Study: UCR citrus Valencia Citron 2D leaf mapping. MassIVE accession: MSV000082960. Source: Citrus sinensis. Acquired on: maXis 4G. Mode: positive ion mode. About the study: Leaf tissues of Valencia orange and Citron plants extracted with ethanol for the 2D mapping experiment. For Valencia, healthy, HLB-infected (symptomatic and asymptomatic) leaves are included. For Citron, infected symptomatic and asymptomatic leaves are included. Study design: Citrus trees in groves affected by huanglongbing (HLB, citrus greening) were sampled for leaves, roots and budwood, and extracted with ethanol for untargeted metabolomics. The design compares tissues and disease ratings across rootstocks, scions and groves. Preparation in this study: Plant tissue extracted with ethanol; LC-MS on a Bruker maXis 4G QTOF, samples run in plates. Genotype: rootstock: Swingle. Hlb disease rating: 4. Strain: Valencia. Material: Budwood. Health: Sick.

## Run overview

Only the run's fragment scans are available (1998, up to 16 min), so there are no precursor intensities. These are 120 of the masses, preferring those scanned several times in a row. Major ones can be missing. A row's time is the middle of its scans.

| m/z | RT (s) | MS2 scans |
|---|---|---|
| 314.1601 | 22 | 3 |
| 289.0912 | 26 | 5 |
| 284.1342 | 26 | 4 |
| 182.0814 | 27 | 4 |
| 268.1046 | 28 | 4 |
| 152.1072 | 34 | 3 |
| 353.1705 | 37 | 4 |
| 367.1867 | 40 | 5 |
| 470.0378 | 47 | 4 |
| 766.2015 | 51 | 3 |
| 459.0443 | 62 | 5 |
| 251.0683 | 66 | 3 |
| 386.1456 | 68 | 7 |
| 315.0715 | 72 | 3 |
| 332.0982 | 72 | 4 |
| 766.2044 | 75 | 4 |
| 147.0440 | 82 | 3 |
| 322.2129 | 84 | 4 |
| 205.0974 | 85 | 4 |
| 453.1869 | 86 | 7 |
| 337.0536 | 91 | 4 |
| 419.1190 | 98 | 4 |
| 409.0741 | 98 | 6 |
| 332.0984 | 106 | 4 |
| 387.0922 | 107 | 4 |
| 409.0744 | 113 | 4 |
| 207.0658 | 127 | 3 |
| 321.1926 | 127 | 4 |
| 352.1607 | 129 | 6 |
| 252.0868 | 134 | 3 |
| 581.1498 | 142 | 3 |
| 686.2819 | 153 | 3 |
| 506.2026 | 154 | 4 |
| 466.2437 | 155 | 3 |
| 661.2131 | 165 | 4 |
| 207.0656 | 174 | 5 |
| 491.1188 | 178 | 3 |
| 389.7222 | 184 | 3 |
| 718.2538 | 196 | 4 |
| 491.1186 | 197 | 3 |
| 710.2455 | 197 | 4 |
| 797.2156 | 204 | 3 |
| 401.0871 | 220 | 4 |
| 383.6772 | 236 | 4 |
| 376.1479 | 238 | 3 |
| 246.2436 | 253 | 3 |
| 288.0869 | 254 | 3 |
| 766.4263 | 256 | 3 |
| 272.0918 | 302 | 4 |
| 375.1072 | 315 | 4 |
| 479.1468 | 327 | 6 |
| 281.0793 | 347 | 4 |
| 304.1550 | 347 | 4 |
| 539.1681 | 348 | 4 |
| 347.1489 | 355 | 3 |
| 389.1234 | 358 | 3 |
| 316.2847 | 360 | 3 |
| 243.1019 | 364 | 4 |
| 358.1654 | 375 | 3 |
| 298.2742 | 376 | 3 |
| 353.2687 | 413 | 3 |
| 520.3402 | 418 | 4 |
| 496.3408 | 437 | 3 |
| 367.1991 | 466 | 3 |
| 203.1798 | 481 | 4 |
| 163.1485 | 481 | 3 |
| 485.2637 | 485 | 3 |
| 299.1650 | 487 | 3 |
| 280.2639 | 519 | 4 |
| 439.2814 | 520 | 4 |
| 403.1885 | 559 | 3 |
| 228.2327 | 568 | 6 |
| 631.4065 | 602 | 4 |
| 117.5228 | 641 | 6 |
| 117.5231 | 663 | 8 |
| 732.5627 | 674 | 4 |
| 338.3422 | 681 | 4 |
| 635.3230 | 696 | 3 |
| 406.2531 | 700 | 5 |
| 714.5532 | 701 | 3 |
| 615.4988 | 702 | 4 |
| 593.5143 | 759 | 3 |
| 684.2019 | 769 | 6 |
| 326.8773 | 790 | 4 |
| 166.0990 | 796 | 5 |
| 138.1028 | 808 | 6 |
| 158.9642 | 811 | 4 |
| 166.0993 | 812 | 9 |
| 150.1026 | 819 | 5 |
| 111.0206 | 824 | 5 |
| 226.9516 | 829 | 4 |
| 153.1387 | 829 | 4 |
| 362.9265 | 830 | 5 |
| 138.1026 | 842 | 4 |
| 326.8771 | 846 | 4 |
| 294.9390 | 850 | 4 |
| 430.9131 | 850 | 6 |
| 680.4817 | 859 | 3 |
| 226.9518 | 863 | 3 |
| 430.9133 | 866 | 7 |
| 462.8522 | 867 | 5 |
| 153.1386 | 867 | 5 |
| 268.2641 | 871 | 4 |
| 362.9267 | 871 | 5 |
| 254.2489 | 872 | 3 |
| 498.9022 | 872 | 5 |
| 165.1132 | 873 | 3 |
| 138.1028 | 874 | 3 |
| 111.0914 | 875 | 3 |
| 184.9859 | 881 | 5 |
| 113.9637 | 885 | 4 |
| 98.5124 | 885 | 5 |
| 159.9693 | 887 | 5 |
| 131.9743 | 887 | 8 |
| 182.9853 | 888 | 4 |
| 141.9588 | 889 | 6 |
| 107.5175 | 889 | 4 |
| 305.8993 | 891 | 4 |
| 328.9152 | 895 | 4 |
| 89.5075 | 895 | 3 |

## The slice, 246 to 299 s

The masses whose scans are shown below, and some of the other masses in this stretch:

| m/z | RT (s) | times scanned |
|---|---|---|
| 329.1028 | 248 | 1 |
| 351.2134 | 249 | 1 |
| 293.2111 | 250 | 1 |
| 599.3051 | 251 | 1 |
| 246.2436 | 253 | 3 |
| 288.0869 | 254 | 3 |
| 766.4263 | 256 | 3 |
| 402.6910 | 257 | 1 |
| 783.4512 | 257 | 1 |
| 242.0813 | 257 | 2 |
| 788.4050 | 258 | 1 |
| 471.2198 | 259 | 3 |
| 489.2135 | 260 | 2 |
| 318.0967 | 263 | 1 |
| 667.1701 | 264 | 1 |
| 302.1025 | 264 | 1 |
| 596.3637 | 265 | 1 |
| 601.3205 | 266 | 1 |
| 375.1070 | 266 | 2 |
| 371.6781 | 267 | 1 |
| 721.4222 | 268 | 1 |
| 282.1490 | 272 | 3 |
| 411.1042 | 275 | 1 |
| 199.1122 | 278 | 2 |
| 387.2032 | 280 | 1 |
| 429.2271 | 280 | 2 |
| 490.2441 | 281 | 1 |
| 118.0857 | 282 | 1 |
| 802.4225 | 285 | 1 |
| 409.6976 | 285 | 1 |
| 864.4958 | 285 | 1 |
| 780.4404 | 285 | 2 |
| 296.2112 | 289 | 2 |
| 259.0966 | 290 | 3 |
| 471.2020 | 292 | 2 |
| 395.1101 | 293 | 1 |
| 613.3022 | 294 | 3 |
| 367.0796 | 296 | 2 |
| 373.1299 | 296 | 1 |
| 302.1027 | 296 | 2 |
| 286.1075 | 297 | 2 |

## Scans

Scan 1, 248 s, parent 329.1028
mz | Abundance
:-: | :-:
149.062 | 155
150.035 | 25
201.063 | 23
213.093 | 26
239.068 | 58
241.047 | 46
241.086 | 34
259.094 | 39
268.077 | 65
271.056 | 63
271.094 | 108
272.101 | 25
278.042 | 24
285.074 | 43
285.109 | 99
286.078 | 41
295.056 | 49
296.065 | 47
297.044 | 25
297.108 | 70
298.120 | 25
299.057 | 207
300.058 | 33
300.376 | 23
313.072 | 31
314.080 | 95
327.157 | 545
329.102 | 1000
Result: Ion formula C18H17O6+; adduct and structure open. A better scan would help confirm this.

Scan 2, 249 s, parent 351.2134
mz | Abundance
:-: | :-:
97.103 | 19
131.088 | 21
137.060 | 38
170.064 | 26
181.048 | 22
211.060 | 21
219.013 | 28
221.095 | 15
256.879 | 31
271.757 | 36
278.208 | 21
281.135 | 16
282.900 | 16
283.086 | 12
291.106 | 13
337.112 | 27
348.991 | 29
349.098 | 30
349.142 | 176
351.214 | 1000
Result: Tentative composition C18H32NaO5+. Another ion of the same compound would help confirm this.

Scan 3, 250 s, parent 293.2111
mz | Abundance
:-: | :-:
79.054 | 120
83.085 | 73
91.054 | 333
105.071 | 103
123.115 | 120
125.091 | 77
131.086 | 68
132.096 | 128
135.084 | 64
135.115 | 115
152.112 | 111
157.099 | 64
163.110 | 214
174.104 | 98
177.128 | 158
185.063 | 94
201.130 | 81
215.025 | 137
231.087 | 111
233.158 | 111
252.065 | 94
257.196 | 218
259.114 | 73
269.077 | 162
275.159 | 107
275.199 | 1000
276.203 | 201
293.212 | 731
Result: Tentative composition C18H29O3+.

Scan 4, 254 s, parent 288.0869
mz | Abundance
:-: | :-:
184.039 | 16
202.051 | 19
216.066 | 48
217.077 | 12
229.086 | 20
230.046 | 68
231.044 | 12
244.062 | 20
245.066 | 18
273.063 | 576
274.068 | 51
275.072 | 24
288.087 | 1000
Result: Ion C15H14NO5+, likely [M+H]+ of C15H13NO5; structure open. (p = 0.99)

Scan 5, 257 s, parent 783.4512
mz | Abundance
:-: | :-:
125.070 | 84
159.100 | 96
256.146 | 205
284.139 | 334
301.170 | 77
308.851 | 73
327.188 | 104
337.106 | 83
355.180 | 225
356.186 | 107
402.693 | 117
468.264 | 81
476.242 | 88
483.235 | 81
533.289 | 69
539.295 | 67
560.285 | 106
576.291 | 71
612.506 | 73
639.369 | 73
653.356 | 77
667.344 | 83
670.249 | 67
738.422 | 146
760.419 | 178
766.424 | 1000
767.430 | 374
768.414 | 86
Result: Tentative composition C38H59N10O8+. Another ion of the same compound would help confirm this. (p = 0.86)

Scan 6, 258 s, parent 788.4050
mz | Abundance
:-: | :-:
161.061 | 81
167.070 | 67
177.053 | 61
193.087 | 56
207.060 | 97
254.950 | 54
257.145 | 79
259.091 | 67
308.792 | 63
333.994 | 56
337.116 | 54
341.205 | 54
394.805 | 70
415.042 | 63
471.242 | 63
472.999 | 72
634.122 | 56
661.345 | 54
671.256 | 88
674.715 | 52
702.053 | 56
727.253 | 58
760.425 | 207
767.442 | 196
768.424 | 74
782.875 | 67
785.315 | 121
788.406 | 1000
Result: Tentative composition C38H55N9NaO8+. Another ion of the same compound would help confirm this.

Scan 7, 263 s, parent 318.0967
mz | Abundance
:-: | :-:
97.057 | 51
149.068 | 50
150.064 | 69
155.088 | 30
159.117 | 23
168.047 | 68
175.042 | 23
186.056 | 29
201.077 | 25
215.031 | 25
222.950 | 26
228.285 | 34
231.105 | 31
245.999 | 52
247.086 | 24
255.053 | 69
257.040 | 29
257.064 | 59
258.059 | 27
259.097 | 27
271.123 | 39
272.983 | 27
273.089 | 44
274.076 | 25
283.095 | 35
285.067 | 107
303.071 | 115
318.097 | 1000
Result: Ion formula C16H16NO6+; adduct and structure open. A better scan would help confirm this.

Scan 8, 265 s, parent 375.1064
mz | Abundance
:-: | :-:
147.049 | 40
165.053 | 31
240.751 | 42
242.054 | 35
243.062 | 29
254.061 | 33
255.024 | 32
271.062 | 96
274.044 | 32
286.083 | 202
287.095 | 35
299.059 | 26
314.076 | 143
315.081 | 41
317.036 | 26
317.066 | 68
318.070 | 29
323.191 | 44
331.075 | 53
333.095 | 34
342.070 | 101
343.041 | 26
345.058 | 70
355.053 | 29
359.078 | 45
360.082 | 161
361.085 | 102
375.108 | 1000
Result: Ion formula C19H19O8+; adduct and structure open. A better scan would help confirm this.

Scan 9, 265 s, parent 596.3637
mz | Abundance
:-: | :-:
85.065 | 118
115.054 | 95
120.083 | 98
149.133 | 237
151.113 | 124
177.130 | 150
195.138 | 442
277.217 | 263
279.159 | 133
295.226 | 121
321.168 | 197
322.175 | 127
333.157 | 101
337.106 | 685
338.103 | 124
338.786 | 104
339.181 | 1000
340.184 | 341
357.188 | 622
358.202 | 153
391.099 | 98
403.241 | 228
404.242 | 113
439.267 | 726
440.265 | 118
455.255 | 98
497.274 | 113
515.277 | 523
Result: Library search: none. No confident formula. Low-mass fragments fit 151.113 C10H15O+, 149.133 C11H17+, 115.054 C9H7+, 85.065 C5H9O+.

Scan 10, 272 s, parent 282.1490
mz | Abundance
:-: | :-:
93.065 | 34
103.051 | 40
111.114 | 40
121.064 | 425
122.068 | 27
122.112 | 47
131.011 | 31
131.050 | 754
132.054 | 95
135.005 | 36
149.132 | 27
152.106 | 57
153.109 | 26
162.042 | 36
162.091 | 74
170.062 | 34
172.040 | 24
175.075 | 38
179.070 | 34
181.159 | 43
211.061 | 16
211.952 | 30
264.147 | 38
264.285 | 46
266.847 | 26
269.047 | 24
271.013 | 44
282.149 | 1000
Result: Tentative composition C18H20NO2+. A better scan would help confirm this.

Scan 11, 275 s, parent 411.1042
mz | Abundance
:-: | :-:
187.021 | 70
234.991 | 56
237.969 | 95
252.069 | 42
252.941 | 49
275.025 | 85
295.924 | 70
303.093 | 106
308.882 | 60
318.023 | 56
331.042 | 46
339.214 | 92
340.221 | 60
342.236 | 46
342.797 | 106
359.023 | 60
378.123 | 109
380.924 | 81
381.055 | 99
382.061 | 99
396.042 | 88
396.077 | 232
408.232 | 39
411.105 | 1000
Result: Tentative composition C20H20NaO8+. A better scan would help confirm this.

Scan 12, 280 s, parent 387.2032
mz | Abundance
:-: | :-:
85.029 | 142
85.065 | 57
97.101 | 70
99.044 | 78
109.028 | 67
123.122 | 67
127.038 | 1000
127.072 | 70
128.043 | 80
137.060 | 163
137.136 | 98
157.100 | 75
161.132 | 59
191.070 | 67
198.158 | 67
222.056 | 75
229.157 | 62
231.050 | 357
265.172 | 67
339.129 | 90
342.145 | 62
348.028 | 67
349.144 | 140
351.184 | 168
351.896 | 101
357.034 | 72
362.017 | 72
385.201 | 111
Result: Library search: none. No confident formula. Low-mass fragments fit 161.132 C12H17+, 97.101 C7H13+, 85.029 C4H5O2+.

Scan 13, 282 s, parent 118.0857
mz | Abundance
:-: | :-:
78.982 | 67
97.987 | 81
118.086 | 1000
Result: Tentative composition C5H12NO2+. A better scan would help confirm this.

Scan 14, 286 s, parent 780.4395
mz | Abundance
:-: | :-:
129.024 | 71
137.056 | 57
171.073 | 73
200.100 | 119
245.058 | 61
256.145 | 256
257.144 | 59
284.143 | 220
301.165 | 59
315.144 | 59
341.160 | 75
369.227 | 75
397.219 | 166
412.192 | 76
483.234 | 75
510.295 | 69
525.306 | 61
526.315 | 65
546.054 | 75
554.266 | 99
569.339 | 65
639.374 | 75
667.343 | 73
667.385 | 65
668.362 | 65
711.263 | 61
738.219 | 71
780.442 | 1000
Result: Ion C39H58N9O8+, likely [M+H]+ of C39H57N9O8; structure open. (p = 0.90) Likely class: Carboxylic acids and derivatives. A better scan would help confirm this.

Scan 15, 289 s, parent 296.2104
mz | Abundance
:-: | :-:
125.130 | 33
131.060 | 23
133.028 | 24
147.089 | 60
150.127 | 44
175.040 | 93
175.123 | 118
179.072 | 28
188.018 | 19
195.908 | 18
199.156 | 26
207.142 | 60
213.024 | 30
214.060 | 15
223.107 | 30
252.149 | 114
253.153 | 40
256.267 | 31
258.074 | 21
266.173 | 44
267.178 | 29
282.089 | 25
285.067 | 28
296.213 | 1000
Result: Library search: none. No confident formula. Low-mass fragments fit 150.127 C10H16N+, 131.060 C8H7N2+.

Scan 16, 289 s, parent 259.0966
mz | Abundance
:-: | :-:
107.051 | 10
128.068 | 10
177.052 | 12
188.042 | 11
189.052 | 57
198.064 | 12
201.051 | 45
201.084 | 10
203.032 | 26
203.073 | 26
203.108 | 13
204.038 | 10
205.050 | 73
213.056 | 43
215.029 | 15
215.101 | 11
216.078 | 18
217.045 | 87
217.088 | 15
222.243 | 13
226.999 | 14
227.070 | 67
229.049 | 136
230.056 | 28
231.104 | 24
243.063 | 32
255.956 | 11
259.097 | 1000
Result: Ion formula C15H15O4+; adduct and structure open. A better scan would help confirm this.

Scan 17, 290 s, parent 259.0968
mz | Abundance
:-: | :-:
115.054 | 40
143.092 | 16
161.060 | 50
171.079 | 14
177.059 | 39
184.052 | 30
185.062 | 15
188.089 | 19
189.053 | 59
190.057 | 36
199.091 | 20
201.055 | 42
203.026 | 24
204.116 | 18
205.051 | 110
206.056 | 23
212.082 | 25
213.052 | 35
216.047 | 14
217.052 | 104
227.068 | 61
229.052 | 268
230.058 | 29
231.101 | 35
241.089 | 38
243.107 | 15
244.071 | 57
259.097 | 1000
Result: Ion formula C15H15O4+; adduct and structure open. A better scan would help confirm this.

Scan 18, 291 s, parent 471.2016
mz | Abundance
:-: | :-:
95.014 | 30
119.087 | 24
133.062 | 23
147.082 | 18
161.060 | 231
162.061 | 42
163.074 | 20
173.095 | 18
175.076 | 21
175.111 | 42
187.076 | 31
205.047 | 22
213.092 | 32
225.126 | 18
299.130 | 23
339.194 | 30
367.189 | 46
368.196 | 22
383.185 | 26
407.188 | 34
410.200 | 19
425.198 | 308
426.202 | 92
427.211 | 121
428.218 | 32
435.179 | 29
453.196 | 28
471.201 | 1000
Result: Limonin, CC1(C)OC2CC(=O)OCC23C1CC(=O)C1(C)C3CCC2(C)C(c3ccoc3)OC(=O)C3OC321 or a close isomer (C26H30O8, [M+H]+). (p = 0.96).
Candidates for C26H30O8 [M+H]+, with the chance of each: 49% Limonin, CC1(C)OC2CC(=O)OCC23C1CC(=O)C1(C)C3CCC2(C)C(c3ccoc3)OC(=O)C3OC321; 51% something else

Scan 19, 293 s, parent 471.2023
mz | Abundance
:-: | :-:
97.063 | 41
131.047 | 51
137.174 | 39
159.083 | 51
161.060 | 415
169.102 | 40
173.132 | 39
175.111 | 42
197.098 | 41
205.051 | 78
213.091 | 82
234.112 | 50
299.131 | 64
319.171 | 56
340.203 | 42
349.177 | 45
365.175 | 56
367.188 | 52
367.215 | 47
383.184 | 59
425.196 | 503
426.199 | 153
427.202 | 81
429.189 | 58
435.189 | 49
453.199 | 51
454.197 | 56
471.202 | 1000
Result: [M+H]+ of C26H30O8; best candidate, uncertain: Limonin, CC1(C)OC2CC(=O)OCC23C1CC(=O)C1(C)C3CCC2(C)C(c3ccoc3)OC(=O)C3OC321. (p = 0.57).
Candidates for C26H30O8 [M+H]+, with the chance of each: 57% Limonin, CC1(C)OC2CC(=O)OCC23C1CC(=O)C1(C)C3CCC2(C)C(c3ccoc3)OC(=O)C3OC321; 6% CC1(C)OC2CC(=O)OCC23C1CC(=O)C1(C)C3CCC2(C)C(c3ccco3)OC(=O)C3OC321; 5% CC1(O)CC2CC(=O)OCC23C1CC(=O)C1(C)C3CCC2(C)C(c3ccoc3)OC(=O)C3OC321; 4% CC1(C)OC2CCC(=O)OC23C1CC(=O)C1(C)C3CCC2(C)C(c3ccoc3)OC(=O)C3OC321; 28% something else

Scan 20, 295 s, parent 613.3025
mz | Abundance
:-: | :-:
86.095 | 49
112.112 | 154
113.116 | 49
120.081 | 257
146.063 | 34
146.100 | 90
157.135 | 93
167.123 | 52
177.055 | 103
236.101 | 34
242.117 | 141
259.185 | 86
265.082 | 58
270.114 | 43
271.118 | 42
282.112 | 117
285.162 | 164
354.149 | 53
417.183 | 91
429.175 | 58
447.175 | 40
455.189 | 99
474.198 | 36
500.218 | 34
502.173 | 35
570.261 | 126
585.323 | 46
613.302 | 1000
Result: Ion C35H41N4O6+, likely [M+H]+ of C35H40N4O6; structure open. A better scan would help confirm this. (p = 0.73)

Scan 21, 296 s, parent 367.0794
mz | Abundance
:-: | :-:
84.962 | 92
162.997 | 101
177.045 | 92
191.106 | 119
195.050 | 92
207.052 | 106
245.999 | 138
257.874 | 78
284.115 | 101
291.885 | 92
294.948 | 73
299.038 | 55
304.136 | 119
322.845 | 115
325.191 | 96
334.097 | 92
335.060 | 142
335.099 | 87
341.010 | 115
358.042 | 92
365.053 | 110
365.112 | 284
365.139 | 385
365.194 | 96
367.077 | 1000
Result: Ion formula C18H16NaO7+; adduct and structure open. Another ion of the same compound would help confirm this. Some main peaks are unassigned, so the spectrum may be mixed.

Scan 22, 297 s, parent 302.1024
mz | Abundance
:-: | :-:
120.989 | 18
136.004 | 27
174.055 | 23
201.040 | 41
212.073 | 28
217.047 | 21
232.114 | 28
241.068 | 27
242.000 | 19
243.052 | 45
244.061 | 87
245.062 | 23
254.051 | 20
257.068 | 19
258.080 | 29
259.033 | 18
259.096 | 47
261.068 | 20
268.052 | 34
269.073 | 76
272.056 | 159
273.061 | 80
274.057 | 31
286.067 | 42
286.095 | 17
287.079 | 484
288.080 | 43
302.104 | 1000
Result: Ion formula C16H16NO5+; adduct and structure open. A better scan would help confirm this. (p = 0.97).
Candidates for C16H15NO5 [M+H]+, with the chance of each: 22% Citrusinine I, COc1cc(O)c2c(=O)c3cccc(O)c3n(C)c2c1OC; 9% Citpressine I, COc1cc(O)c2c(=O)c3ccc(O)c(OC)c3n(C)c2c1; 9% 3-hydroxy-1,5,6-trimethoxy-10H-acridin-9-one, COc1ccc2c(=O)c3c(OC)cc(O)cc3[nH]c2c1OC; 5% grandisine I, COc1cc(O)c2c(=O)c3ccc(OC)c(O)c3n(C)c2c1; 5% 1,5-dihydroxy-2,3-dimethoxy-10-methyl-9-acridone, COc1cc2c(c(O)c1OC)c(=O)c1cccc(O)c1n2C; 50% something else

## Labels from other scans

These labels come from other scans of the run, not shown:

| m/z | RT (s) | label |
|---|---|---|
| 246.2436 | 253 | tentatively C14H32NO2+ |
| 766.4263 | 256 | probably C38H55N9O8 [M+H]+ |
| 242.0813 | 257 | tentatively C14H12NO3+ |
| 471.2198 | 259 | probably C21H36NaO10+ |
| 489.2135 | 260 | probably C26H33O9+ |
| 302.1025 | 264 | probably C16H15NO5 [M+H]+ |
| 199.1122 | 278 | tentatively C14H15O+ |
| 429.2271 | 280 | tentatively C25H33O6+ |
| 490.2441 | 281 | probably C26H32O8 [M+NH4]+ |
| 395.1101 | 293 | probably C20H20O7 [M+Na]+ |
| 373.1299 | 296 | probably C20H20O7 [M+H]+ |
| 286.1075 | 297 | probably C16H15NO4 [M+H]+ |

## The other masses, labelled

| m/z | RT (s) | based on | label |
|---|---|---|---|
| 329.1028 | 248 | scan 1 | probably C18H17O6+ |
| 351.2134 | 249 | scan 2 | tentatively C18H32NaO5+ |
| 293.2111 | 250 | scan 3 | tentatively C18H29O3+ |
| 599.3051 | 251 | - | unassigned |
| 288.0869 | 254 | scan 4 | probably C15H13NO5 [M+H]+ |
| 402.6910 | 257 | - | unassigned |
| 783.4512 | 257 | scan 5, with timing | probably [M+NH4]+ of the molecule that gives 766.4263 (C38H55N9O8) |
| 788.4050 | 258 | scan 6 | tentatively C38H55N9NaO8+ |
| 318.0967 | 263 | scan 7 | probably C16H16NO6+ |
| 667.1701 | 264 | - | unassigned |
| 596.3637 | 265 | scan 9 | unassigned |
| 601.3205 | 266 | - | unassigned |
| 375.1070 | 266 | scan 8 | probably C19H19O8+ |
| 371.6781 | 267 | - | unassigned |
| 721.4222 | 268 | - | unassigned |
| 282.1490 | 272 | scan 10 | tentatively C18H20NO2+ |
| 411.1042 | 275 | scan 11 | tentatively C20H20NaO8+ |
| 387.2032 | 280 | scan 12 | unassigned |
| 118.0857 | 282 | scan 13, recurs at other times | tentatively C5H12NO2+ (perhaps background, or a peak's tail) |
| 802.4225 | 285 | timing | probably [M+Na]+ of the molecule that gives 780.4404 (C39H57N9O8) |
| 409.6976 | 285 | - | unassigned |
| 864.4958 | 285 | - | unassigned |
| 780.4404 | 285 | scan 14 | probably C39H57N9O8 [M+H]+ |
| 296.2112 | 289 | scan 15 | unassigned |
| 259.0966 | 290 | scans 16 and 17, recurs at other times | probably C15H15O4+ (perhaps background, or a peak's tail) |
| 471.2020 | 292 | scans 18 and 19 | Limonin or an isomer, C26H30O8 [M+H]+ |
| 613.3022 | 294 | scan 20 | probably C35H40N4O6 [M+H]+ |
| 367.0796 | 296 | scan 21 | probably C18H16NaO7+ (the spectrum may be mixed) |
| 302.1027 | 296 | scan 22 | probably C16H16NO5+ |

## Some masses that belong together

- At 256 s, 2 masses probably come from one molecule, C38H55N9O8: 766.4263 [M+H]+ and 783.4512 [M+NH4]+.
- At 285 s, 2 masses probably come from one molecule, C39H57N9O8: 780.4404 [M+H]+ and 802.4225 [M+Na]+.